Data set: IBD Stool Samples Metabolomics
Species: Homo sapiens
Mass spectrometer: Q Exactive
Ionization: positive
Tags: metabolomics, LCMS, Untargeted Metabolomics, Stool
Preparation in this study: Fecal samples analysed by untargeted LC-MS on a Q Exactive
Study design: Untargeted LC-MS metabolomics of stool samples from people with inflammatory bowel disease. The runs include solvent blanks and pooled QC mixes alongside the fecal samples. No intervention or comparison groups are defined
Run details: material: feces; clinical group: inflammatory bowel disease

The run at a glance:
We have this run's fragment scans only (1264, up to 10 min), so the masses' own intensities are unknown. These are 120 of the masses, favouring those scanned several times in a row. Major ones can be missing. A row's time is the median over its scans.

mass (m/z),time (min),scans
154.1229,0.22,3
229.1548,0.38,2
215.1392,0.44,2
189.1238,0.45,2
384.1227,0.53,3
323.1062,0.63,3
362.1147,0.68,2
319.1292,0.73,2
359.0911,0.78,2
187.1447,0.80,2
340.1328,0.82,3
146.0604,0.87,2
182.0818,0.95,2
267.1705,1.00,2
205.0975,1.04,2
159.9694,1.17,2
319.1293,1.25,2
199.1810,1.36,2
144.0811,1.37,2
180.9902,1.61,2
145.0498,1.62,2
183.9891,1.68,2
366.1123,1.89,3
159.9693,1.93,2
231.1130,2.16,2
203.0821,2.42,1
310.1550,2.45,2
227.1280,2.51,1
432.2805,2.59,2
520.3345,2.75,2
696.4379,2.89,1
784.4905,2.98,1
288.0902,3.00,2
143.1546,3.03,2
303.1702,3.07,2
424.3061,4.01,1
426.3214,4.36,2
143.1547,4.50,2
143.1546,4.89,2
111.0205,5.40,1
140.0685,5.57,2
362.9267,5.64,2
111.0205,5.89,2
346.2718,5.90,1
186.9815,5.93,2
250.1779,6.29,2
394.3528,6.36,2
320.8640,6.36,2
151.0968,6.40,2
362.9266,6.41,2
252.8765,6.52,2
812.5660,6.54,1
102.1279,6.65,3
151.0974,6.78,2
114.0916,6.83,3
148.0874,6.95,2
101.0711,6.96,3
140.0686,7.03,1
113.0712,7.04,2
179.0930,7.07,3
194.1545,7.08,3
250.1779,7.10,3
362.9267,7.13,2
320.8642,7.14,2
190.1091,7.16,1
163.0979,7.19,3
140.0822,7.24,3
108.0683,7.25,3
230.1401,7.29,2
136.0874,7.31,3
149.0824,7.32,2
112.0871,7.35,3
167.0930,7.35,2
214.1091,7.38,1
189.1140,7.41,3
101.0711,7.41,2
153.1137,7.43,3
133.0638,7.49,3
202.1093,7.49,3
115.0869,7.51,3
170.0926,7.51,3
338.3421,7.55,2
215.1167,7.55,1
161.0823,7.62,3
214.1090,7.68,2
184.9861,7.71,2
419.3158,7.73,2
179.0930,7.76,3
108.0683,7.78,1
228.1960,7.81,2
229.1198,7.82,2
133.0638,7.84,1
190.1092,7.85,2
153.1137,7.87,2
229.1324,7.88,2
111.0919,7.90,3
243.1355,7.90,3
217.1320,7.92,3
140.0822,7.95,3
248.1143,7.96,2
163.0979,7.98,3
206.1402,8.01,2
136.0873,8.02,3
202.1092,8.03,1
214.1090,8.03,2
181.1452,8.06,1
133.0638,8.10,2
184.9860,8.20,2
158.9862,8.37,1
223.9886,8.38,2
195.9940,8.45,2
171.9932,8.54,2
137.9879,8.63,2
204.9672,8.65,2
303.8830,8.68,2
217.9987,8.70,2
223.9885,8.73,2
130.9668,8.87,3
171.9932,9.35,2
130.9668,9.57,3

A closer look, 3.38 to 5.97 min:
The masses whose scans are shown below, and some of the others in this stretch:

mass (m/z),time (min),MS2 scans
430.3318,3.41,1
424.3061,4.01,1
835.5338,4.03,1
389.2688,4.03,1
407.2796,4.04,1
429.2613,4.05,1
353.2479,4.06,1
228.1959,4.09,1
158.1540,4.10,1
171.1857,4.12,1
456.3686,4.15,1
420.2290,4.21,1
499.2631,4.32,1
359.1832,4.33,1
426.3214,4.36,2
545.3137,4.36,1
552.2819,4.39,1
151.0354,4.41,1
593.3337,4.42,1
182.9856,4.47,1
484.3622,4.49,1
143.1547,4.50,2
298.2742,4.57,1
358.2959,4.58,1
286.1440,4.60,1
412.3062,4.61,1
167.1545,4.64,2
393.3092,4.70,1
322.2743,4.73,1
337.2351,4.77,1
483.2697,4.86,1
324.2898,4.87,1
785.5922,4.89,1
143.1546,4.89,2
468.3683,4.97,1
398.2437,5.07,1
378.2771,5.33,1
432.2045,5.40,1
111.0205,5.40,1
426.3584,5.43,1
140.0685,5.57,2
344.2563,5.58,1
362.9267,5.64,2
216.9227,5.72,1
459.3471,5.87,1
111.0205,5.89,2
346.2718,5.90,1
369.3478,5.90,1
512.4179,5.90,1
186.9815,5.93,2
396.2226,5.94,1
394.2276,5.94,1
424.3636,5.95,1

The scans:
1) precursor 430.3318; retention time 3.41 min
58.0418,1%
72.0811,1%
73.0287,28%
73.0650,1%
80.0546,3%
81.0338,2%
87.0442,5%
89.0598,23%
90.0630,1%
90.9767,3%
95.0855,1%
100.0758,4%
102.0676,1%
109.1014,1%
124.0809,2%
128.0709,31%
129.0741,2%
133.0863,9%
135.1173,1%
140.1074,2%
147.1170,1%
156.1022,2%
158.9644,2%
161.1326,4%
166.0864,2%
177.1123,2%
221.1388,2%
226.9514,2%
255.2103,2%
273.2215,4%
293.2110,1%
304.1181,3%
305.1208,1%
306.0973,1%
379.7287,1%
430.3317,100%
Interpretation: C27H44NO3+; most likely C27H43NO3 as [M+H]+. No structure assigned. A better scan would help confirm this.
Annotated peaks: 430.3317 precursor | 273.2215 C19H29O+ | 255.2103 C19H27+ | 166.0864 C9H12NO2+ | 161.1326 C12H17+ | 156.1022 C8H14NO2+ | 147.1170 C11H15+ | 140.1074 C8H14NO+ | 135.1173 C10H15+ | 128.0709 C6H10NO2+ | 109.1014 C8H13+ | 100.0758 C5H10NO+ | 95.0855 C7H11+ | 87.0442 C4H7O2+ | 81.0338 C5H5O+ | 73.0650 C4H9O+ | 73.0287 C3H5O2+

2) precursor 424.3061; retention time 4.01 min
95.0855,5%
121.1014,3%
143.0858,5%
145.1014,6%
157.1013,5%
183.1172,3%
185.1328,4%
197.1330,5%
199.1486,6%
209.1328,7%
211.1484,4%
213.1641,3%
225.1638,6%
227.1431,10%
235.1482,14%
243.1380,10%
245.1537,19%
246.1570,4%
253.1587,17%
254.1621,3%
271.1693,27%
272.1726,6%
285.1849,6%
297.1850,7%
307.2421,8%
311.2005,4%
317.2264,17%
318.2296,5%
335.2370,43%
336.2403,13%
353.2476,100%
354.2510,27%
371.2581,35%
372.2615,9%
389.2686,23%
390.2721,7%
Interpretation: Tentatively 7-Ketodeoxycholic acid, CC(CCC(=O)O)C1CCC2C3C(=O)CC4CC(O)CCC4(C)C3CC(O)C12C (C24H38O5, [M+NH4]+).
Chance of each structure for C24H38O5 [M+NH4]+: 7-Ketodeoxycholic acid, CC(CCC(=O)O)C1CCC2C3C(=O)CC4CC(O)CCC4(C)C3CC(O)C12C: 67% | not listed: 33%
Annotated peaks: 389.2686 C24H37O4+ loss of H2O + NH3 | 371.2581 C24H35O3+ loss of 2 H2O + NH3 | 353.2476 C24H33O2+ | 335.2370 C24H31O+ | 311.2005 C21H27O2+ | 307.2421 C23H31+ | 227.1431 C16H19O+ | 225.1638 C17H21+ | 209.1328 C16H17+ | 199.1486 C15H19+ | 197.1330 C15H17+ | 157.1013 C12H13+ | 145.1014 C11H13+ | 143.0858 C11H11+ | 95.0855 C7H11+

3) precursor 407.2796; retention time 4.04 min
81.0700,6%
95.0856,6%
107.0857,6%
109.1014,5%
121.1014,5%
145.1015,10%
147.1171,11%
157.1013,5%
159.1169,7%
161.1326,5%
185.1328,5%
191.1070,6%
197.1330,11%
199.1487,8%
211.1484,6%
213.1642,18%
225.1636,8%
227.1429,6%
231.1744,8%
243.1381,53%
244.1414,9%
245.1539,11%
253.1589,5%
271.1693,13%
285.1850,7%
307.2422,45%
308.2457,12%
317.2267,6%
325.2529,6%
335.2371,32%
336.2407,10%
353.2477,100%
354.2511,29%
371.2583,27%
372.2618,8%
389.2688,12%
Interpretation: Elutes with scan 2, and together they fit one molecule, C24H38O5, as [M+NH4]+ there and [M+H]+ here. From this scan alone: Level 2: 3-alpha-7-beta-12-keto | C24H38O5 | [M+H]+ | OC(=O)CCC(C)C1CCC2C3C(O)CC4CC(O)CCC4(C)C3CC(=O)C12C.
Annotated peaks: 389.2688 C24H37O4+ loss of H2O | 371.2583 C24H35O3+ loss of 2 H2O | 353.2477 C24H33O2+ loss of 3 H2O | 335.2371 C24H31O+ | 325.2529 C23H33O+ | 317.2267 C24H29+ | 307.2422 C23H31+ | 245.1539 C16H21O2+ | 231.1744 C16H23O+ | 213.1642 C16H21+ | 211.1484 C16H19+ | 199.1487 C15H19+ | 197.1330 C15H17+ | 191.1070 C12H15O2+ | 185.1328 C14H17+ | 161.1326 C12H17+ | 159.1169 C12H15+ | 157.1013 C12H13+ | 147.1171 C11H15+ | 145.1015 C11H13+ | 121.1014 C9H13+ | 109.1014 C8H13+ | 107.0857 C8H11+ | 95.0856 C7H11+ | 81.0700 C6H9+

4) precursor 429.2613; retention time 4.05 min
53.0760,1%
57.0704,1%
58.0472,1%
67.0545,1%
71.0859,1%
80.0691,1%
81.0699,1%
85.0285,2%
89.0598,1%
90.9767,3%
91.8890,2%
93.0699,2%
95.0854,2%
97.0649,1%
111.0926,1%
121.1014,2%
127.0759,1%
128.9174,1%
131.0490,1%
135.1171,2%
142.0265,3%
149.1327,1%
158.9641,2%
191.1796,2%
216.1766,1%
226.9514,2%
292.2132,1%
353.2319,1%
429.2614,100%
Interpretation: Comes out with scan 3, and the two masses fit one molecule, C24H38O5, as [M+H]+ there and [M+Na]+ here. That would make the ion C24H38NaO5+.
Chance of each structure for C24H38O5 [M+Na]+: 3-Dehydrocholic acid, CC(CCC(=O)O)C1CCC2C3C(O)CC4CC(=O)CCC4(C)C3CC(O)C12C: 11% | Alfaprostol, COC(=O)CCCC=CCC1C(O)CC(O)C1C#CC(O)CCC1CCCCC1: 9% | 3alpha,6beta,7beta-Trihydroxy-5beta-chol-22-en-24-oic Acid, CC(C=CC(=O)O)C1CCC2C3C(O)C(O)C4CC(O)CCC4(C)C3CCC12C: 4% | not listed: 76%
Annotated peaks: 429.2614 precursor | 353.2319 C20H33O5+ loss of C4H5Na | 191.1796 C14H23+ | 149.1327 C11H17+ | 142.0265 C6H6O4+• | 135.1171 C10H15+ | 131.0490 C9H7O+ | 127.0759 C7H11O2+ | 121.1014 C9H13+ | 97.0649 C6H9O+ | 95.0854 C7H11+ | 93.0699 C7H9+ | 85.0285 C4H5O2+ | 81.0699 C6H9+ | 71.0859 C5H11+ | 67.0545 C5H7+ | 57.0704 C4H9+

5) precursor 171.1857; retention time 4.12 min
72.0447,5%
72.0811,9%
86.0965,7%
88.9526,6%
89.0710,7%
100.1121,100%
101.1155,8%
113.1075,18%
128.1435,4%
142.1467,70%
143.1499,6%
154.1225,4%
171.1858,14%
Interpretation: C10H23N2+; most likely C10H22N2 as [M+H]+. No structure assigned.
Chance of each structure for C10H22N2 [M+H]+: N,N,N',N'-tetraethylethene-1,2-diamine, CCN(C=CN(CC)CC)CC: 17% | not listed: 83%
Annotated peaks: 171.1858 precursor | 113.1075 C6H13N2+ loss of C4H10 | 100.1121 C6H14N+ loss of C4H9N | 86.0965 C5H12N+ loss of C5H11N | 72.0811 C4H10N+ loss of C6H13N

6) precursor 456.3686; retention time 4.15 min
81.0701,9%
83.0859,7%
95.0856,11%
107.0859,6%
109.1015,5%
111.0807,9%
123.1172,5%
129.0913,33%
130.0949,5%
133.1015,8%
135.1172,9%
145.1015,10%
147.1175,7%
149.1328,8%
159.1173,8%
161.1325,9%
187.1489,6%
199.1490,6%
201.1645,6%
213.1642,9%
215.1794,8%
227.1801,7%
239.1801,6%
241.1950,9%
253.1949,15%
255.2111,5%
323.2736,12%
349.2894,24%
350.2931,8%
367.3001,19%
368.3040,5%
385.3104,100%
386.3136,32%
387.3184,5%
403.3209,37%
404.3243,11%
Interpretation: [M+NH4]+ of C26H46O5; a weak lead is CC(O)C(O)CCC(C)C1CCC2C3C(O)CC4CC(O)CCC4(C)C3CC(O)C12C or something close to it.
Chance of each structure for C26H46O5 [M+NH4]+: CC(O)C(O)CCC(C)C1CCC2C3C(O)CC4CC(O)CCC4(C)C3CC(O)C12C: 22% | CC(CCC(O)CCO)C1CCC2C3C(O)CC4CC(O)CCC4(C)C3CC(O)C12C: 13% | not listed: 65%
Annotated peaks: 403.3209 C26H43O3+ loss of 2 H2O + NH3 | 385.3104 C26H41O2+ | 367.3001 C26H39O+ | 323.2736 C24H35+ | 241.1950 C18H25+ | 239.1801 C18H23+ | 227.1801 C17H23+ | 215.1794 C16H23+ | 213.1642 C16H21+ | 201.1645 C15H21+ | 199.1490 C15H19+ | 187.1489 C14H19+ | 161.1325 C12H17+ | 159.1173 C12H15+ | 149.1328 C11H17+ | 147.1175 C11H15+ | 145.1015 C11H13+ | 135.1172 C10H15+ | 133.1015 C10H13+ | 129.0913 C7H13O2+ | 123.1172 C9H15+ | 111.0807 C7H11O+ | 109.1015 C8H13+ | 107.0859 C8H11+ | 95.0856 C7H11+ | 83.0859 C6H11+ | 81.0701 C6H9+

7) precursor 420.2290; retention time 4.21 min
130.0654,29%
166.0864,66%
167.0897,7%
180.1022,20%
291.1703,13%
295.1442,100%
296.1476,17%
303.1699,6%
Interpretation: Ion formula probably C25H30N3O3+.
Annotated peaks: 303.1699 C17H23N2O3+ | 295.1442 C18H19N2O2+ | 291.1703 C16H23N2O3+ | 180.1022 C10H14NO2+ | 166.0864 C9H12NO2+ | 130.0654 C9H8N+

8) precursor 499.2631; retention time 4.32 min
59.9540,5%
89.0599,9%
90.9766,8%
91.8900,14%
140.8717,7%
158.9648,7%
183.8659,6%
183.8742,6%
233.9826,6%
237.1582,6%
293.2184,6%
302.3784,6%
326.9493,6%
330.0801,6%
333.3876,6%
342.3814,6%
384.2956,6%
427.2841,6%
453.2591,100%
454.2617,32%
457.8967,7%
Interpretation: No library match. No confident formula. Precursor loses CH2O2 to 453.2591. Fragments with one fitting formula: 89.0599 C4H9O2+.

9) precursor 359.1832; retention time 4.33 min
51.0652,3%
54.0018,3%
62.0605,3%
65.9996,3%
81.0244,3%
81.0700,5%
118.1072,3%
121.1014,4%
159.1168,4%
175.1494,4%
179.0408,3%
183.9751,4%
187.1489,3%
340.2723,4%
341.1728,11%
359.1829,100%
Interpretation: Ion formula probably C19H28NaO5+.
Annotated peaks: 359.1829 precursor | 341.1728 C19H26NaO4+ loss of H2O | 187.1489 C14H19+ | 175.1494 C13H19+ | 159.1168 C12H15+ | 121.1014 C9H13+ | 81.0700 C6H9+

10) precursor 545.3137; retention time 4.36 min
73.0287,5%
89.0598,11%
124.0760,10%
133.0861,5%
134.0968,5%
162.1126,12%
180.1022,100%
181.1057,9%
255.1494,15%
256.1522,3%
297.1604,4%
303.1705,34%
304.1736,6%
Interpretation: C32H41N4O4+; most likely C32H40N4O4 as [M+H]+. No structure assigned.
Annotated peaks: 303.1705 C17H23N2O3+ | 297.1604 C18H21N2O2+ | 255.1494 C16H19N2O+ | 180.1022 C10H14NO2+ | 162.1126 C7H16NO3+ | 134.0968 C9H12N+ | 124.0760 C7H10NO+ | 73.0287 C3H5O2+

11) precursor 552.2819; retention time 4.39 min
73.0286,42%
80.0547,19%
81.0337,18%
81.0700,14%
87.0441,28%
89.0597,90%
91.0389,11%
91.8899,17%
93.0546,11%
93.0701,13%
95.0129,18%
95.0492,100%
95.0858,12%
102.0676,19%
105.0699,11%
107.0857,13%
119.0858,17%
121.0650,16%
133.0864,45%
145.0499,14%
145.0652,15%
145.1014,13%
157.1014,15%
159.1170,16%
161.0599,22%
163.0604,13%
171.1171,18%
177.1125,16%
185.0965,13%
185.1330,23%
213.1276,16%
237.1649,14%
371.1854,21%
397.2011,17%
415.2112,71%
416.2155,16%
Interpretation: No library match. Tentative formulas, best first: C28H42NO10+, score 0.14. Fragments with one fitting formula: 171.1171 C13H15+, 163.0604 C6H11O5+, 159.1170 C12H15+, 157.1014 C12H13+, 145.1014 C11H13+, 145.0499 C6H9O4+, 133.0864 C6H13O3+, 121.0650 C8H9O+, 119.0858 C9H11+, 107.0857 C8H11+, 105.0699 C8H9+, 95.0858 C7H11+, 95.0492 C6H7O+, 95.0129 C5H3O2+, 93.0701 C7H9+, 93.0546 C3H9O3+, 91.0389 C3H7O3+, 89.0597 C4H9O2+, 87.0441 C4H7O2+, 81.0700 C6H9+, 81.0337 C5H5O+, 73.0286 C3H5O2+. Commonly read as 133.0864 (polyethylene glycol unit), 89.0597 (polyethylene glycol unit), though other structures fit.

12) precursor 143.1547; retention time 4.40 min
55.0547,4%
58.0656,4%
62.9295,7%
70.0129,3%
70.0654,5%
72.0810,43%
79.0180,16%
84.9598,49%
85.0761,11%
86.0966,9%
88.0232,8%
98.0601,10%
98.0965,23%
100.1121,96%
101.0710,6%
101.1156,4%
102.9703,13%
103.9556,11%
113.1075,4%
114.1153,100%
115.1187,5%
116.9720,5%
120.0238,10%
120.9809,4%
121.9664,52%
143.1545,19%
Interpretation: C8H19N2+; most likely C8H18N2 as [M+H]+. No structure assigned.
Annotated peaks: 143.1545 precursor | 113.1075 C6H13N2+ loss of C2H6 | 100.1121 C6H14N+ loss of C2H5N | 98.0965 C6H12N+ loss of C2H7N | 86.0966 C5H12N+ loss of C3H7N | 85.0761 C4H9N2+ loss of C4H10 | 72.0810 C4H10N+ loss of C4H9N | 70.0654 C4H8N+ loss of C4H11N

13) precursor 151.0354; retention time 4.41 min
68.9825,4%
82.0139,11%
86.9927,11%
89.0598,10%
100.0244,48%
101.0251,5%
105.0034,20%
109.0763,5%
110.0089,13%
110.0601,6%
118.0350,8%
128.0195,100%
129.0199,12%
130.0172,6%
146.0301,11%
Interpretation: Probably not a sample metabolite as such: magnesium adduct ion, MgC5H7N2O2+.

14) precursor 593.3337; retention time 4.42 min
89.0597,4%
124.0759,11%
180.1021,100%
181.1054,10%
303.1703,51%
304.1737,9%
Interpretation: Tentatively Urobilinogen, CCC1=C(C)C(Cc2[nH]c(Cc3[nH]c(CC4NC(=O)C(C)=C4CC)c(C)c3CCC(=O)O)c(CCC(=O)O)c2C)NC1=O (C33H44N4O6, [M+H]+).
Chance of each structure for C33H44N4O6 [M+H]+: Urobilinogen, CCC1=C(C)C(Cc2[nH]c(Cc3[nH]c(CC4NC(=O)C(C)=C4CC)c(C)c3CCC(=O)O)c(CCC(=O)O)c2C)NC1=O: 64% | CCC1=C(C)C(Cc2[nH]c(Cc3[nH]c(CC4NC(=O)C(CC)=C4C)c(C)c3CCC(=O)O)c(CCC(=O)O)c2C)NC1=O: 6% | not listed: 30%
Annotated peaks: 303.1703 C17H23N2O3+ | 180.1021 C10H14NO2+ | 124.0759 C7H10NO+

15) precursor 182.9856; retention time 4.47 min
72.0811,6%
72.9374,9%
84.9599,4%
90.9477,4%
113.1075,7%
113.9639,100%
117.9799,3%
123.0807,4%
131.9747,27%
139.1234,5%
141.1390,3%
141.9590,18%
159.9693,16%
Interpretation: Likely inorganic or metal-containing ion.

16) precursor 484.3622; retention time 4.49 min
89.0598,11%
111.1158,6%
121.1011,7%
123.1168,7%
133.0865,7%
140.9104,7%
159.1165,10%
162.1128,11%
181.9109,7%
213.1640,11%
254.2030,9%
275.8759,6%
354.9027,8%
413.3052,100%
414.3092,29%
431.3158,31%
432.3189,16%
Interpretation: C27H50NO6+; most likely C27H46O6 as [M+NH4]+. No structure assigned.
Chance of each structure for C27H46O6 [M+NH4]+: CC(CCC(O)C(C)C(=O)O)C1CCC2C3C(O)CC4CC(O)CCC4(C)C3CC(O)C12C: 29% | CC(CCCC(C)(O)C(=O)O)C1CCC2C3C(O)CC4CC(O)CCC4(C)C3CC(O)C12C: 9% | CC(CC(O)CC(C)C1CCC2C3C(O)CC4CC(O)CCC4(C)C3CC(O)C12C)C(=O)O: 8% | CC(CCCC(C)C1CCC2C3C(O)C(O)C4CC(O)CCC4(C)C3CC(O)C12C)C(=O)O: 7% | CC(CCCC(CO)C(=O)O)C1CCC2C3C(O)CC4CC(O)CCC4(C)C3CC(O)C12C: 5% | not listed: 42%
Annotated peaks: 431.3158 C27H43O4+ loss of 2 H2O + NH3 | 413.3052 C27H41O3+ | 213.1640 C16H21+ | 162.1128 C7H16NO3+ | 159.1165 C12H15+ | 123.1168 C9H15+ | 121.1011 C9H13+

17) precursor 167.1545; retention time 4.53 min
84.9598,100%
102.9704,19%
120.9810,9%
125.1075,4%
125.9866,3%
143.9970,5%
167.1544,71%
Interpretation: Ion formula probably C10H19N2+. This spectrum alone may not be enough to confirm it. Much of the strong signal is not assigned to this ion.

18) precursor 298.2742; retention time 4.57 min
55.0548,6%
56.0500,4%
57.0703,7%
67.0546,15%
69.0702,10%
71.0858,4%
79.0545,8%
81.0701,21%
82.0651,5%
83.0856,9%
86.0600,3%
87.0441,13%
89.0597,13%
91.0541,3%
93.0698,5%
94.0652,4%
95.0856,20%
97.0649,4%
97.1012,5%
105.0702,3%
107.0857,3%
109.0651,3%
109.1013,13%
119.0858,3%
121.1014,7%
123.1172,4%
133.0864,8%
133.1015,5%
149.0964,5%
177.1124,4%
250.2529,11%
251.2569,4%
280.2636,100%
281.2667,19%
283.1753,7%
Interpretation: C18H36NO2+; most likely C18H35NO2 as [M+H]+. No structure assigned.
Annotated peaks: 280.2636 C18H34NO+ loss of H2O | 250.2529 C17H32N+ loss of CH4O2 | 149.0964 C10H13O+ | 133.1015 C10H13+ | 123.1172 C9H15+ | 121.1014 C9H13+ | 109.1013 C8H13+ | 97.1012 C7H13+ | 95.0856 C7H11+ | 93.0698 C7H9+ | 87.0441 C4H7O2+ | 83.0856 C6H11+ | 82.0651 C5H8N+ | 81.0701 C6H9+ | 79.0545 C6H7+ | 71.0858 C5H11+ | 69.0702 C5H9+ | 67.0546 C5H7+ | 57.0703 C4H9+ | 56.0500 C3H6N+ | 55.0548 C4H7+

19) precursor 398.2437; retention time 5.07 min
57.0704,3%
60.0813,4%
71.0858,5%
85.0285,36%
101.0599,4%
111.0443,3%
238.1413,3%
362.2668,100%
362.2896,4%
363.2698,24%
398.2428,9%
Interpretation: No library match. No confident formula. Precursor loses HCl to 362.2668. Fragments with one fitting formula: 85.0285 C4H5O2+, 71.0858 C5H11+. Commonly read as 85.0285 (the acylcarnitine marker), though other structures fit.

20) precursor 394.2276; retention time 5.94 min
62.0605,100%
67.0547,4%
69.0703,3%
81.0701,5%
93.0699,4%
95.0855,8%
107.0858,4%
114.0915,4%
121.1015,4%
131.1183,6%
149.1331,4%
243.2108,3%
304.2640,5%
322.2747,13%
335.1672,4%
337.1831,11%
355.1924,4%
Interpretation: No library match. Tentative formulas, best first: C19H32N5O2S+, score 0.18. Fragments with one fitting formula: 131.1183 C6H15N2O+, 95.0855 C7H11+, 81.0701 C6H9+, 62.0605 C2H8NO+.

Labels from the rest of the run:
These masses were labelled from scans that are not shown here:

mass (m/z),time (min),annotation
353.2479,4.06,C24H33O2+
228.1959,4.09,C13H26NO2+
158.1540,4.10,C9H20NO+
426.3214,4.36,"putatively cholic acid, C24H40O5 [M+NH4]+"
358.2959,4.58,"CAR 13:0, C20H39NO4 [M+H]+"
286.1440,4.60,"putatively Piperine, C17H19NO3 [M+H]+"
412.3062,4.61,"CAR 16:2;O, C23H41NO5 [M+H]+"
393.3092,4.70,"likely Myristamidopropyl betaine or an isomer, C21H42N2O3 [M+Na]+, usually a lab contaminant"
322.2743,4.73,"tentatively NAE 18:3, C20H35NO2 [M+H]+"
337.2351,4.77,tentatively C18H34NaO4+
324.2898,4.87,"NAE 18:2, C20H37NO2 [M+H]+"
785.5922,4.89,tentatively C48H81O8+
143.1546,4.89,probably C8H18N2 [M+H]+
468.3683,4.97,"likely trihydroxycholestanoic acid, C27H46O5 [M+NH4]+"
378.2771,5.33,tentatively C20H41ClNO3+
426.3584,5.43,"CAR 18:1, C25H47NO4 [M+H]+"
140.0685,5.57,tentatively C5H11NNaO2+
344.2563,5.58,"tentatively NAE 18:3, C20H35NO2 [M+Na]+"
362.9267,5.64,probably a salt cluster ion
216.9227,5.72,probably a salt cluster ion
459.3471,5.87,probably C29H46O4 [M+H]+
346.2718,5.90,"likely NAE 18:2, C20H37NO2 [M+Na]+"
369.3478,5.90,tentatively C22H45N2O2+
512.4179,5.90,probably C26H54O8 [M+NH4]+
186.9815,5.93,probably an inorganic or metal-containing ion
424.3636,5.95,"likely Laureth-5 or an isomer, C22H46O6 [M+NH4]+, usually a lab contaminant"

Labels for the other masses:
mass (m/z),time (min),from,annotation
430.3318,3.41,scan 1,probably C27H43NO3 [M+H]+
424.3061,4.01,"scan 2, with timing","tentatively 7-Ketodeoxycholic acid, C24H38O5 [M+NH4]+, though it may just be [M+NH4]+ of the molecule that gives 407.2796 (putatively 3-alpha-7-beta-12-keto)"
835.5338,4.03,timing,probably [2M+Na]+ of the molecule that gives 407.2796 (putatively 3-alpha-7-beta-12-keto)
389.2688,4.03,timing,probably [M+H-H2O]+ of the molecule that gives 407.2796 (putatively 3-alpha-7-beta-12-keto)
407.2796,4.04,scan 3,"putatively 3-alpha-7-beta-12-keto, C24H38O5 [M+H]+"
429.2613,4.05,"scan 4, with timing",probably [M+Na]+ of the molecule that gives 407.2796 (putatively 3-alpha-7-beta-12-keto)
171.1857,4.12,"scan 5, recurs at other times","probably C10H22N2 [M+H]+ (perhaps background, or a peak's tail)"
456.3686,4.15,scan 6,"tentatively CC(O)C(O)CCC(C)C1CCC2C3C(O)CC4CC(O)CCC4(C)C3CC(O)C12C or an isomer, C26H46O5 [M+NH4]+"
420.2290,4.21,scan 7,tentatively C25H30N3O3+
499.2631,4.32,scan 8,no label
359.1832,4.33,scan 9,tentatively C19H28NaO5+
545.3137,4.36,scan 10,probably C32H40N4O4 [M+H]+
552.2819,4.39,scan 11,no label
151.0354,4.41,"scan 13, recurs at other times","probably a magnesium adduct ion (perhaps background, or a peak's tail)"
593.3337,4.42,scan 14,"tentatively Urobilinogen, C33H44N4O6 [M+H]+"
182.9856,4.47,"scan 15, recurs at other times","probably an inorganic or metal-containing ion (perhaps background, or a peak's tail)"
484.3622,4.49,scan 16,probably C27H46O6 [M+NH4]+
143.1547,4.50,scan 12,probably C8H18N2 [M+H]+
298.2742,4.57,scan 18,probably C18H35NO2 [M+H]+
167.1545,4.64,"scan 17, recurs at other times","tentatively C10H19N2+ (the spectrum may be mixed) (perhaps background, or a peak's tail)"
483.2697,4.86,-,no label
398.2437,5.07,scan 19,no label
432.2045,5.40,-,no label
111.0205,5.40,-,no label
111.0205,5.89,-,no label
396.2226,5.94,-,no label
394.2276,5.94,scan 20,no label

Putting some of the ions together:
- At 4.04 min, 4 masses probably come from one molecule, putatively 3-alpha-7-beta-12-keto (C24H38O5): 407.2796 [M+H]+, 429.2613 [M+Na]+, 389.2688 [M+H-H2O]+ and 835.5338 [2M+Na]+.